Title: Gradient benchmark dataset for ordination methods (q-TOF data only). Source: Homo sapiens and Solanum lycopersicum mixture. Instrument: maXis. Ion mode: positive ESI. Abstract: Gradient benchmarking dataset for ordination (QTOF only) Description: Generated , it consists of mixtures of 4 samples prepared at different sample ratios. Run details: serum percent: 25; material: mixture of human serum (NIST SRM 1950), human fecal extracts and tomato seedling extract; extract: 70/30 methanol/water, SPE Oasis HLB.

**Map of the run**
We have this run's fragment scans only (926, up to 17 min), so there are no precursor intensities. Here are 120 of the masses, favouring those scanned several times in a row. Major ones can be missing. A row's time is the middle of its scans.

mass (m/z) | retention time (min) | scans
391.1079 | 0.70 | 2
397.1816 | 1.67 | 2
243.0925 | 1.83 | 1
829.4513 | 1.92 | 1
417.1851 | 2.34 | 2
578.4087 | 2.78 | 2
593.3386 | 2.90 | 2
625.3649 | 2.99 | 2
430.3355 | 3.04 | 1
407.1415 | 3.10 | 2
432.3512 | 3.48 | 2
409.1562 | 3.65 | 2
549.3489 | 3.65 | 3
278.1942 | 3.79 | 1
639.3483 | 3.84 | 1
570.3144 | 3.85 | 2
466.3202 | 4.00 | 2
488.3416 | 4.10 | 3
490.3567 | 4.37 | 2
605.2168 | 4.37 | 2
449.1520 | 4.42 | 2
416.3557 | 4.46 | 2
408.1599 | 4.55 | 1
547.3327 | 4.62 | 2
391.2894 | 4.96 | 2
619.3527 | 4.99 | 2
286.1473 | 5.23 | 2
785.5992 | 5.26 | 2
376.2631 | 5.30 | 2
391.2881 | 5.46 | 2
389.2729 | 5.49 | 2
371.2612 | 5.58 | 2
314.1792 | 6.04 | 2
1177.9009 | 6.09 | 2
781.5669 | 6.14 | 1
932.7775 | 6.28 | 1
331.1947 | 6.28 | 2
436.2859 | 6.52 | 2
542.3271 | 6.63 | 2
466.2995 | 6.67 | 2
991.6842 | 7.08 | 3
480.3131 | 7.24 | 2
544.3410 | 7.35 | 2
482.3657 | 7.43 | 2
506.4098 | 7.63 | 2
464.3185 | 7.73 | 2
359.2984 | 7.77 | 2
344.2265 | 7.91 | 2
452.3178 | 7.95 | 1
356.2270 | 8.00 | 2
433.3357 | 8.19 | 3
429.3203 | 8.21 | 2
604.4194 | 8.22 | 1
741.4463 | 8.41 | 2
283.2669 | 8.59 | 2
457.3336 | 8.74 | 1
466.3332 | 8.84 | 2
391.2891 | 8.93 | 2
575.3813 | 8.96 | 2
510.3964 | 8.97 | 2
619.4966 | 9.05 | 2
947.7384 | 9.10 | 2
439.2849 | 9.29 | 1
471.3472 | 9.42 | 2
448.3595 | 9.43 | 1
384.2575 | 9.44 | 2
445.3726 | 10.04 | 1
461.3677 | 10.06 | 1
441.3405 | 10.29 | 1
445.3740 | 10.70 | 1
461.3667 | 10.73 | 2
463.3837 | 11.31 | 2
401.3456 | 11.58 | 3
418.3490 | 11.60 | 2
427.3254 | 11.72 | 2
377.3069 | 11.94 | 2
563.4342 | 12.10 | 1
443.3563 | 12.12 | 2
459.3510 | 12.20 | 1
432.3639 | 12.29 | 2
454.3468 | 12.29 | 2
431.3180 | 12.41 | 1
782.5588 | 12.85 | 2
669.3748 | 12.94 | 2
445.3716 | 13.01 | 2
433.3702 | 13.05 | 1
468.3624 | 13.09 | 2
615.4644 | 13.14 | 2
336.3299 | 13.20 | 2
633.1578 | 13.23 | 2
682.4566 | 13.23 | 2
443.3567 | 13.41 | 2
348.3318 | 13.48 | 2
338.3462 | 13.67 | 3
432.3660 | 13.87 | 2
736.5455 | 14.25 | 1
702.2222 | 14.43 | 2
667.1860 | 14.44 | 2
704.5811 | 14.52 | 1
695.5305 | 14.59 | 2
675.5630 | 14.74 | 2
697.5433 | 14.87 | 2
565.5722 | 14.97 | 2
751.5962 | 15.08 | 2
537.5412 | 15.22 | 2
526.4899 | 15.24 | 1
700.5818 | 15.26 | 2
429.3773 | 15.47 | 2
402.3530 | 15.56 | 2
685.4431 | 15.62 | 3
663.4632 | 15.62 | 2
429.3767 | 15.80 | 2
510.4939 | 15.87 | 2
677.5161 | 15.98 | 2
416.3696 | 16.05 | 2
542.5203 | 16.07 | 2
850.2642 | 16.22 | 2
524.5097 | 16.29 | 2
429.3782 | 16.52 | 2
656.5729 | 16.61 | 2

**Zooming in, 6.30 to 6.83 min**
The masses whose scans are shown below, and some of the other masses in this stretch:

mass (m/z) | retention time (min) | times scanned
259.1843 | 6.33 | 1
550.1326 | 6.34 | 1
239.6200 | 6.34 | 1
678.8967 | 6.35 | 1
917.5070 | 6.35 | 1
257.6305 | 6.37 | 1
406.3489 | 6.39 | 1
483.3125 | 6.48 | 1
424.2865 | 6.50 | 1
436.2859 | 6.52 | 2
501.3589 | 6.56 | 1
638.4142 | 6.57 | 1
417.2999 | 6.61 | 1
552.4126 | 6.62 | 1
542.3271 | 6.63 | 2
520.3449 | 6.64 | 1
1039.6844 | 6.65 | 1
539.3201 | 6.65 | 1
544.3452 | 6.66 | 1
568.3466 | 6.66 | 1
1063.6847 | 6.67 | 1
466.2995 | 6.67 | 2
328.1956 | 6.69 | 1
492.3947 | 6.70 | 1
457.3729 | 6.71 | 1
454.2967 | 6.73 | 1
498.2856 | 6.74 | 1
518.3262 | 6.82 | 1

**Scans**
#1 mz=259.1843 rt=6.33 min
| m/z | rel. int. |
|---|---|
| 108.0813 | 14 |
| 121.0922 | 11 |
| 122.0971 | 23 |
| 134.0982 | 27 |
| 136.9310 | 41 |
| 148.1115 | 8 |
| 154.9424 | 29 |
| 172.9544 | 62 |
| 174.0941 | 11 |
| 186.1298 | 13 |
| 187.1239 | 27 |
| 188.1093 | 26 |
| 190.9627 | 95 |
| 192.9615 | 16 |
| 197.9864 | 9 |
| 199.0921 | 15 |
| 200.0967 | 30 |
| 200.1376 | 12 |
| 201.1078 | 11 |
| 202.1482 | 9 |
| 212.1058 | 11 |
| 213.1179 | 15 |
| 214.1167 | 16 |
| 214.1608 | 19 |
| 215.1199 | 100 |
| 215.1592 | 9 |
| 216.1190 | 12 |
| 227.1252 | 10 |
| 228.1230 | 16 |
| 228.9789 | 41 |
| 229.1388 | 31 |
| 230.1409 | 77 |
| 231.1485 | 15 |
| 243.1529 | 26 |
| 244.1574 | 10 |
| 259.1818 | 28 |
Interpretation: Neutral losses: CH3NO to 214.1608. No confident formula. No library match.

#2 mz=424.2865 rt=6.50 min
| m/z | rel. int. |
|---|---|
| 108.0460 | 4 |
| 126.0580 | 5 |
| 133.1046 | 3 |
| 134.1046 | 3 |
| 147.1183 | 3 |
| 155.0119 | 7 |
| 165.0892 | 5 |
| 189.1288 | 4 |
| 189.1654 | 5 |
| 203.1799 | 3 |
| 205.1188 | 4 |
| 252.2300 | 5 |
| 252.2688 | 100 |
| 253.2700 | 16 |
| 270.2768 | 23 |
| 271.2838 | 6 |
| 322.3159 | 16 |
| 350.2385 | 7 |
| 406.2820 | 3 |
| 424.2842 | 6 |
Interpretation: Ion formula probably C20H43NO6P+. A better scan would help confirm this.
Peak assignments: 424.2842 = C20H43NO6P+ precursor; 252.2688 = C17H34N+ (loss of C3H9O6P); 189.1654 = C14H21+; 155.0119 = C3H8O5P+

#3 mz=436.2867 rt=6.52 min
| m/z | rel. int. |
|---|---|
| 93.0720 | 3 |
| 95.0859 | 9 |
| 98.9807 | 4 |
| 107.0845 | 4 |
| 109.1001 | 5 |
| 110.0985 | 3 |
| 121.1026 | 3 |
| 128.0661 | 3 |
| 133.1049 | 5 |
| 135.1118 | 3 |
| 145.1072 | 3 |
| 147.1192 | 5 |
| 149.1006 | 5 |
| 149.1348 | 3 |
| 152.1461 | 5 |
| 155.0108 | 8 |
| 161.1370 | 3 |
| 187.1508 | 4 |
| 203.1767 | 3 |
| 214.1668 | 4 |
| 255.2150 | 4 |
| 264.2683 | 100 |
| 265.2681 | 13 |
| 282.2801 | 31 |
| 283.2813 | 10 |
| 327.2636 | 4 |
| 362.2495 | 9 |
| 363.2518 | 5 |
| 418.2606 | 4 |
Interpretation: Composition C21H43NO6P+; not identified further. A better scan would help confirm this.

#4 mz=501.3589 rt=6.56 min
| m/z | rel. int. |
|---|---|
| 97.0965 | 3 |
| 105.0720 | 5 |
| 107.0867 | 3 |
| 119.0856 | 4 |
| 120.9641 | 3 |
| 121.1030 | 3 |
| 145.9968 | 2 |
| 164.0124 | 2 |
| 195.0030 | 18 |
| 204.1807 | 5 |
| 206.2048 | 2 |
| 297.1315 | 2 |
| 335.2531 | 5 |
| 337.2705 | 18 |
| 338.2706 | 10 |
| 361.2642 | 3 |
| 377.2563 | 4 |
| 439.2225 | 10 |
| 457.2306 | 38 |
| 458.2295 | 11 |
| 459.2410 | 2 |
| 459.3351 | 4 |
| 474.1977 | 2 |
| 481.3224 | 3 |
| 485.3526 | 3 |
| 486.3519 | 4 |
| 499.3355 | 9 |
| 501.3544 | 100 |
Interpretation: Ion formula probably C29H50NaO5+. Another ion of the same compound would help confirm this.

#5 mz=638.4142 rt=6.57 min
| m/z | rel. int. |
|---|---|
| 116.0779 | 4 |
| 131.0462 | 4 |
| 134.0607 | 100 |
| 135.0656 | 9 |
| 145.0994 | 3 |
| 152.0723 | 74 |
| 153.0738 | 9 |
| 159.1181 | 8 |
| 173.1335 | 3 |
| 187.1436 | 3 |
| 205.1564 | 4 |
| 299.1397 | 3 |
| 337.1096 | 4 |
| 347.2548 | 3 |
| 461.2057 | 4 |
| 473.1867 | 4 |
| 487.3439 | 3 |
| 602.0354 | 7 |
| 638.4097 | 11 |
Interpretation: Ion formula probably C38H56NO7+. A better scan would help confirm this.
Peak assignments: 638.4097 = C38H56NO7+ precursor; 337.1096 = C20H17O5+; 159.1181 = C12H15+; 134.0607 = C8H8NO+

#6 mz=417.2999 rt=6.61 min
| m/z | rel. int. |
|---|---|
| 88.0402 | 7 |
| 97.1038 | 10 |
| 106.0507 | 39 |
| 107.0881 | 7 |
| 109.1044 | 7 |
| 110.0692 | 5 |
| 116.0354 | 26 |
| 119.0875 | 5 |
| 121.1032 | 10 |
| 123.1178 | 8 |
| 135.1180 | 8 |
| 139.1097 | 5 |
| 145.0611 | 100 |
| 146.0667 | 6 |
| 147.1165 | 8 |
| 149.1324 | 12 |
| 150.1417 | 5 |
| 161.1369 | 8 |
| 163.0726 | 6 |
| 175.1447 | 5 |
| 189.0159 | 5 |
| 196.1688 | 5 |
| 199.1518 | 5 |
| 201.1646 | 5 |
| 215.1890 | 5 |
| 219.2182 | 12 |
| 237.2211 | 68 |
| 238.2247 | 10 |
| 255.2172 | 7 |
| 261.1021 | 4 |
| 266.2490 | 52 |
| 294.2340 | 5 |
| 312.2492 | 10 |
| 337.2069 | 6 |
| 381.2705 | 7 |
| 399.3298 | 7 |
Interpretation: Likely formula C21H40N2O6 ([M+H]+, ion C21H41N2O6+).
Peak assignments: 266.2490 = C17H32NO+ (loss of C4H9NO5); 201.1646 = C15H21+; 175.1447 = C8H19N2O2+; 163.0726 = C5H11N2O4+; 149.1324 = C11H17+; 147.1165 = C11H15+; 145.0611 = C5H9N2O3+; 135.1180 = C10H15+; 123.1178 = C9H15+; 116.0354 = C4H6NO3+; 106.0507 = C3H8NO3+; 88.0402 = C3H6NO2+
Ranked candidates for C21H40N2O6 [M+H]+: CCCCCCCCCCCCCC(O)CC(=O)NCC(=O)NC(CO)C(=O)O (in silico), p=0.13; CC(C)CCCCCCCCCCC(O)CC(=O)NCC(=O)NC(CO)C(=O)O (in silico), p=0.07; not listed, p=0.80

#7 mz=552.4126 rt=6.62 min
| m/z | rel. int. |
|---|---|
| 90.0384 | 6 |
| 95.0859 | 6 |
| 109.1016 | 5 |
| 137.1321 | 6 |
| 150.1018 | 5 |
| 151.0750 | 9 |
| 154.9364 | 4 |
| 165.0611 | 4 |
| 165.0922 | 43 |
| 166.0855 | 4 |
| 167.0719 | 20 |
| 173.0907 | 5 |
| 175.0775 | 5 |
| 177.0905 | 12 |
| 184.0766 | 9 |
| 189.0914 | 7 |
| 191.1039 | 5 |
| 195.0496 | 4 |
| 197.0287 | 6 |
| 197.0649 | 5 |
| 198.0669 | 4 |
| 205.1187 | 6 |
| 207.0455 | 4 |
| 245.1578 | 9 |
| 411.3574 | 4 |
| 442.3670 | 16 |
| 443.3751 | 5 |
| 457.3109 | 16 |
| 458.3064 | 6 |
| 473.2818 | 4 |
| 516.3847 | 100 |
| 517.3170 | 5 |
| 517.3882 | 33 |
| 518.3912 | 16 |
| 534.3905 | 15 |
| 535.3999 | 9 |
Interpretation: By mass alone: 165.0922 C10H13O2+, 95.0859 C7H11+. No confident formula. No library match.

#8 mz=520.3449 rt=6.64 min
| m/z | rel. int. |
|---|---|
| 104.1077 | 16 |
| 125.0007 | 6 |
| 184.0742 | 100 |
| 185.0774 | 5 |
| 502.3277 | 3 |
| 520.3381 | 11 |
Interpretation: Fragments are those of a lysophosphatidylcholine. Mass fits LPC 18:2, C26H50NO7P, as [M+H]+.
Peak assignments: 520.3381 = C26H51NO7P+ precursor; 184.0742 = C5H15NO4P+; 125.0007 = C2H6O4P+; 104.1077 = C5H14NO+

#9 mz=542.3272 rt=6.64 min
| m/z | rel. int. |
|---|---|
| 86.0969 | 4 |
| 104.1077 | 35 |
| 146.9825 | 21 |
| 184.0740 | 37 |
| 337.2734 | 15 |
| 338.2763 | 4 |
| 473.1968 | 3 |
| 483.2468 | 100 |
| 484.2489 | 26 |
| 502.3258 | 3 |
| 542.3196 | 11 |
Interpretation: Comes out with scan 8, and together they fit one molecule, C26H50NO7P, as [M+H]+ there and [M+Na]+ here. So this ion is probably C26H50NNaO7P+.

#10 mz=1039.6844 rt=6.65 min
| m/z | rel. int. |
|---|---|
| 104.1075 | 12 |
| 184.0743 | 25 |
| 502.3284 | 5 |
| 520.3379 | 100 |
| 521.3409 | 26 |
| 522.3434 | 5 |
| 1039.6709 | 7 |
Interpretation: Elutes with scan 8, and together they fit one molecule, C26H50NO7P, as [M+H]+ there and [2M+H]+ here. The ion is then C52H101N2O14P2+.

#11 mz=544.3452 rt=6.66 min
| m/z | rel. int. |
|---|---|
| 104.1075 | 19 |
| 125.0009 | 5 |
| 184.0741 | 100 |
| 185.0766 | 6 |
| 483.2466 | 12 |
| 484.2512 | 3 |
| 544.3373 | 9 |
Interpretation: Likely the lipid LPC 20:4 (C28H50NO7P, [M+H]+).
Peak assignments: 544.3373 = C28H51NO7P+ precursor; 184.0741 = C5H15NO4P+; 125.0009 = C2H6O4P+; 104.1075 = C5H14NO+

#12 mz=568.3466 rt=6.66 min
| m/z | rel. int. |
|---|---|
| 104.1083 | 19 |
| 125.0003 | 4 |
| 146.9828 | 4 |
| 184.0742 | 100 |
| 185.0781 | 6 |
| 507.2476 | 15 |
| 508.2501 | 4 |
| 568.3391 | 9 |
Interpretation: Likely the lipid LPC 22:6 (C30H50NO7P, [M+H]+). A better scan would help confirm this.
Peak assignments: 568.3391 = C30H51NO7P+ precursor; 184.0742 = C5H15NO4P+; 104.1083 = C5H14NO+

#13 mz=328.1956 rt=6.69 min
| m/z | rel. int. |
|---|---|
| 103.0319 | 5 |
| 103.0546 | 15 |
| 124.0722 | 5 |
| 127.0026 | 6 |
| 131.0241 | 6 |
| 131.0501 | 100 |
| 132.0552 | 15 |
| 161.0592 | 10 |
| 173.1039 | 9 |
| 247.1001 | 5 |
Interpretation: By mass alone: 173.1039 C6H13N4O2+, 127.0026 C5H3O4+, 103.0546 C8H7+. No confident formula. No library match.

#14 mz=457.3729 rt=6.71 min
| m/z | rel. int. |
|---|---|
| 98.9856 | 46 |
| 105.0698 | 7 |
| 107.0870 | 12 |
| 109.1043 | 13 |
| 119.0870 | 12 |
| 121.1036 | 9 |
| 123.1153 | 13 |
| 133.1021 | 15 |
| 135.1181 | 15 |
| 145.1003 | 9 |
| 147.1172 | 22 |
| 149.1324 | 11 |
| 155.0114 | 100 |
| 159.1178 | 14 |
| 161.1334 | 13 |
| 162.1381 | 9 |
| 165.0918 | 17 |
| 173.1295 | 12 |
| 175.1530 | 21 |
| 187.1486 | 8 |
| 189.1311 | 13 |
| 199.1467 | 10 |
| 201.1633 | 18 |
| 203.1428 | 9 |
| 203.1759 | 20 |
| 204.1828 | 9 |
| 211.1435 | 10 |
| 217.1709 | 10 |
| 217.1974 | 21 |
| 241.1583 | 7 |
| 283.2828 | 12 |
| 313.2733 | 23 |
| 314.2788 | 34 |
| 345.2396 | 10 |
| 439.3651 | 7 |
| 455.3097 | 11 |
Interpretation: Ion formula probably C30H49O3+.

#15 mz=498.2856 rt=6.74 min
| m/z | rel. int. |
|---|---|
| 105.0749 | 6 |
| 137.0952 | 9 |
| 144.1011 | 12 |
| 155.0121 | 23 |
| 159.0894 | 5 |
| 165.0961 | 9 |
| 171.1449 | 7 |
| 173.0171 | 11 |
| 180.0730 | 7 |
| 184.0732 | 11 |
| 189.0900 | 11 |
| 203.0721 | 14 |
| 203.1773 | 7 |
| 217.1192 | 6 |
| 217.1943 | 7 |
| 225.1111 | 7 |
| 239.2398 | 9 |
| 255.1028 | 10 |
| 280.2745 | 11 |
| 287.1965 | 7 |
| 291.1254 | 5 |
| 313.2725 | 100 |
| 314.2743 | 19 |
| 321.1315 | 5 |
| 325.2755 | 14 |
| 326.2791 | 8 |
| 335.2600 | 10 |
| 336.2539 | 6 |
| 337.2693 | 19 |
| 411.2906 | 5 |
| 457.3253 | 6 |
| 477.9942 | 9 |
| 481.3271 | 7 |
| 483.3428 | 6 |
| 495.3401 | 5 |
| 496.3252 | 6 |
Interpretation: Ion formula probably C22H45NO9P+. A better scan would help confirm this.

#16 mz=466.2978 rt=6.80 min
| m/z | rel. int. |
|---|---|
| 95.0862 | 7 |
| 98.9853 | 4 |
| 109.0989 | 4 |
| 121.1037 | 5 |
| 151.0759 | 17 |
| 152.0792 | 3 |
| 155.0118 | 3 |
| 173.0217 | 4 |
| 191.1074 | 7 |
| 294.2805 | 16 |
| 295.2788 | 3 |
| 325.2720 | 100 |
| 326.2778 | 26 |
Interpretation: Composition C22H45NO7P+; not identified further.

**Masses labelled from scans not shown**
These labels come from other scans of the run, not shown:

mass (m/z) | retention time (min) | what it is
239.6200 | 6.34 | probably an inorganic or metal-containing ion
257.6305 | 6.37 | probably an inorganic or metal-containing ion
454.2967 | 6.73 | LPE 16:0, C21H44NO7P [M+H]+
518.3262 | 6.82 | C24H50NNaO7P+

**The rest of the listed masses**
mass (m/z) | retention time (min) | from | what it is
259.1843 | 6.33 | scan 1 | not assigned
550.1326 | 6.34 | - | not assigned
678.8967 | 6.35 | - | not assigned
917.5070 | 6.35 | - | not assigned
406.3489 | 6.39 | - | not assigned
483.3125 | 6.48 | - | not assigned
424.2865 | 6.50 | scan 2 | tentatively C20H43NO6P+
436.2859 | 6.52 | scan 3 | probably C21H43NO6P+
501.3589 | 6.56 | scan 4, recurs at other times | tentatively C29H50NaO5+ (perhaps background, or a peak's tail)
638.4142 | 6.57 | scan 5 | tentatively C38H56NO7+
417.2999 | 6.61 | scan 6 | probably C21H40N2O6 [M+H]+
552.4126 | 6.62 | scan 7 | not assigned
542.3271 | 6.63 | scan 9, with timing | probably [M+Na]+ of the molecule that gives 520.3449 (LPC 18:2)
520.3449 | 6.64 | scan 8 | LPC 18:2, C26H50NO7P [M+H]+
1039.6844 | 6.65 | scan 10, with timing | probably [2M+H]+ of the molecule that gives 520.3449 (LPC 18:2)
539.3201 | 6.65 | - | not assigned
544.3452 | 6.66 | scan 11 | likely LPC 20:4, C28H50NO7P [M+H]+
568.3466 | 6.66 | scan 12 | likely LPC 22:6, C30H50NO7P [M+H]+
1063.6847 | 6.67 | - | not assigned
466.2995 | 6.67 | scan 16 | probably C22H45NO7P+
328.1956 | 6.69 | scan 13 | not assigned
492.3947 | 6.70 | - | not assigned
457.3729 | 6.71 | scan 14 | tentatively C30H49O3+
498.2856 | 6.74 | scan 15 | tentatively C22H45NO9P+

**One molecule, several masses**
- At 6.64 min, 3 masses probably come from one molecule, LPC 18:2 (C26H50NO7P): 520.3449 [M+H]+, 542.3271 [M+Na]+ and 1039.6844 [2M+H]+.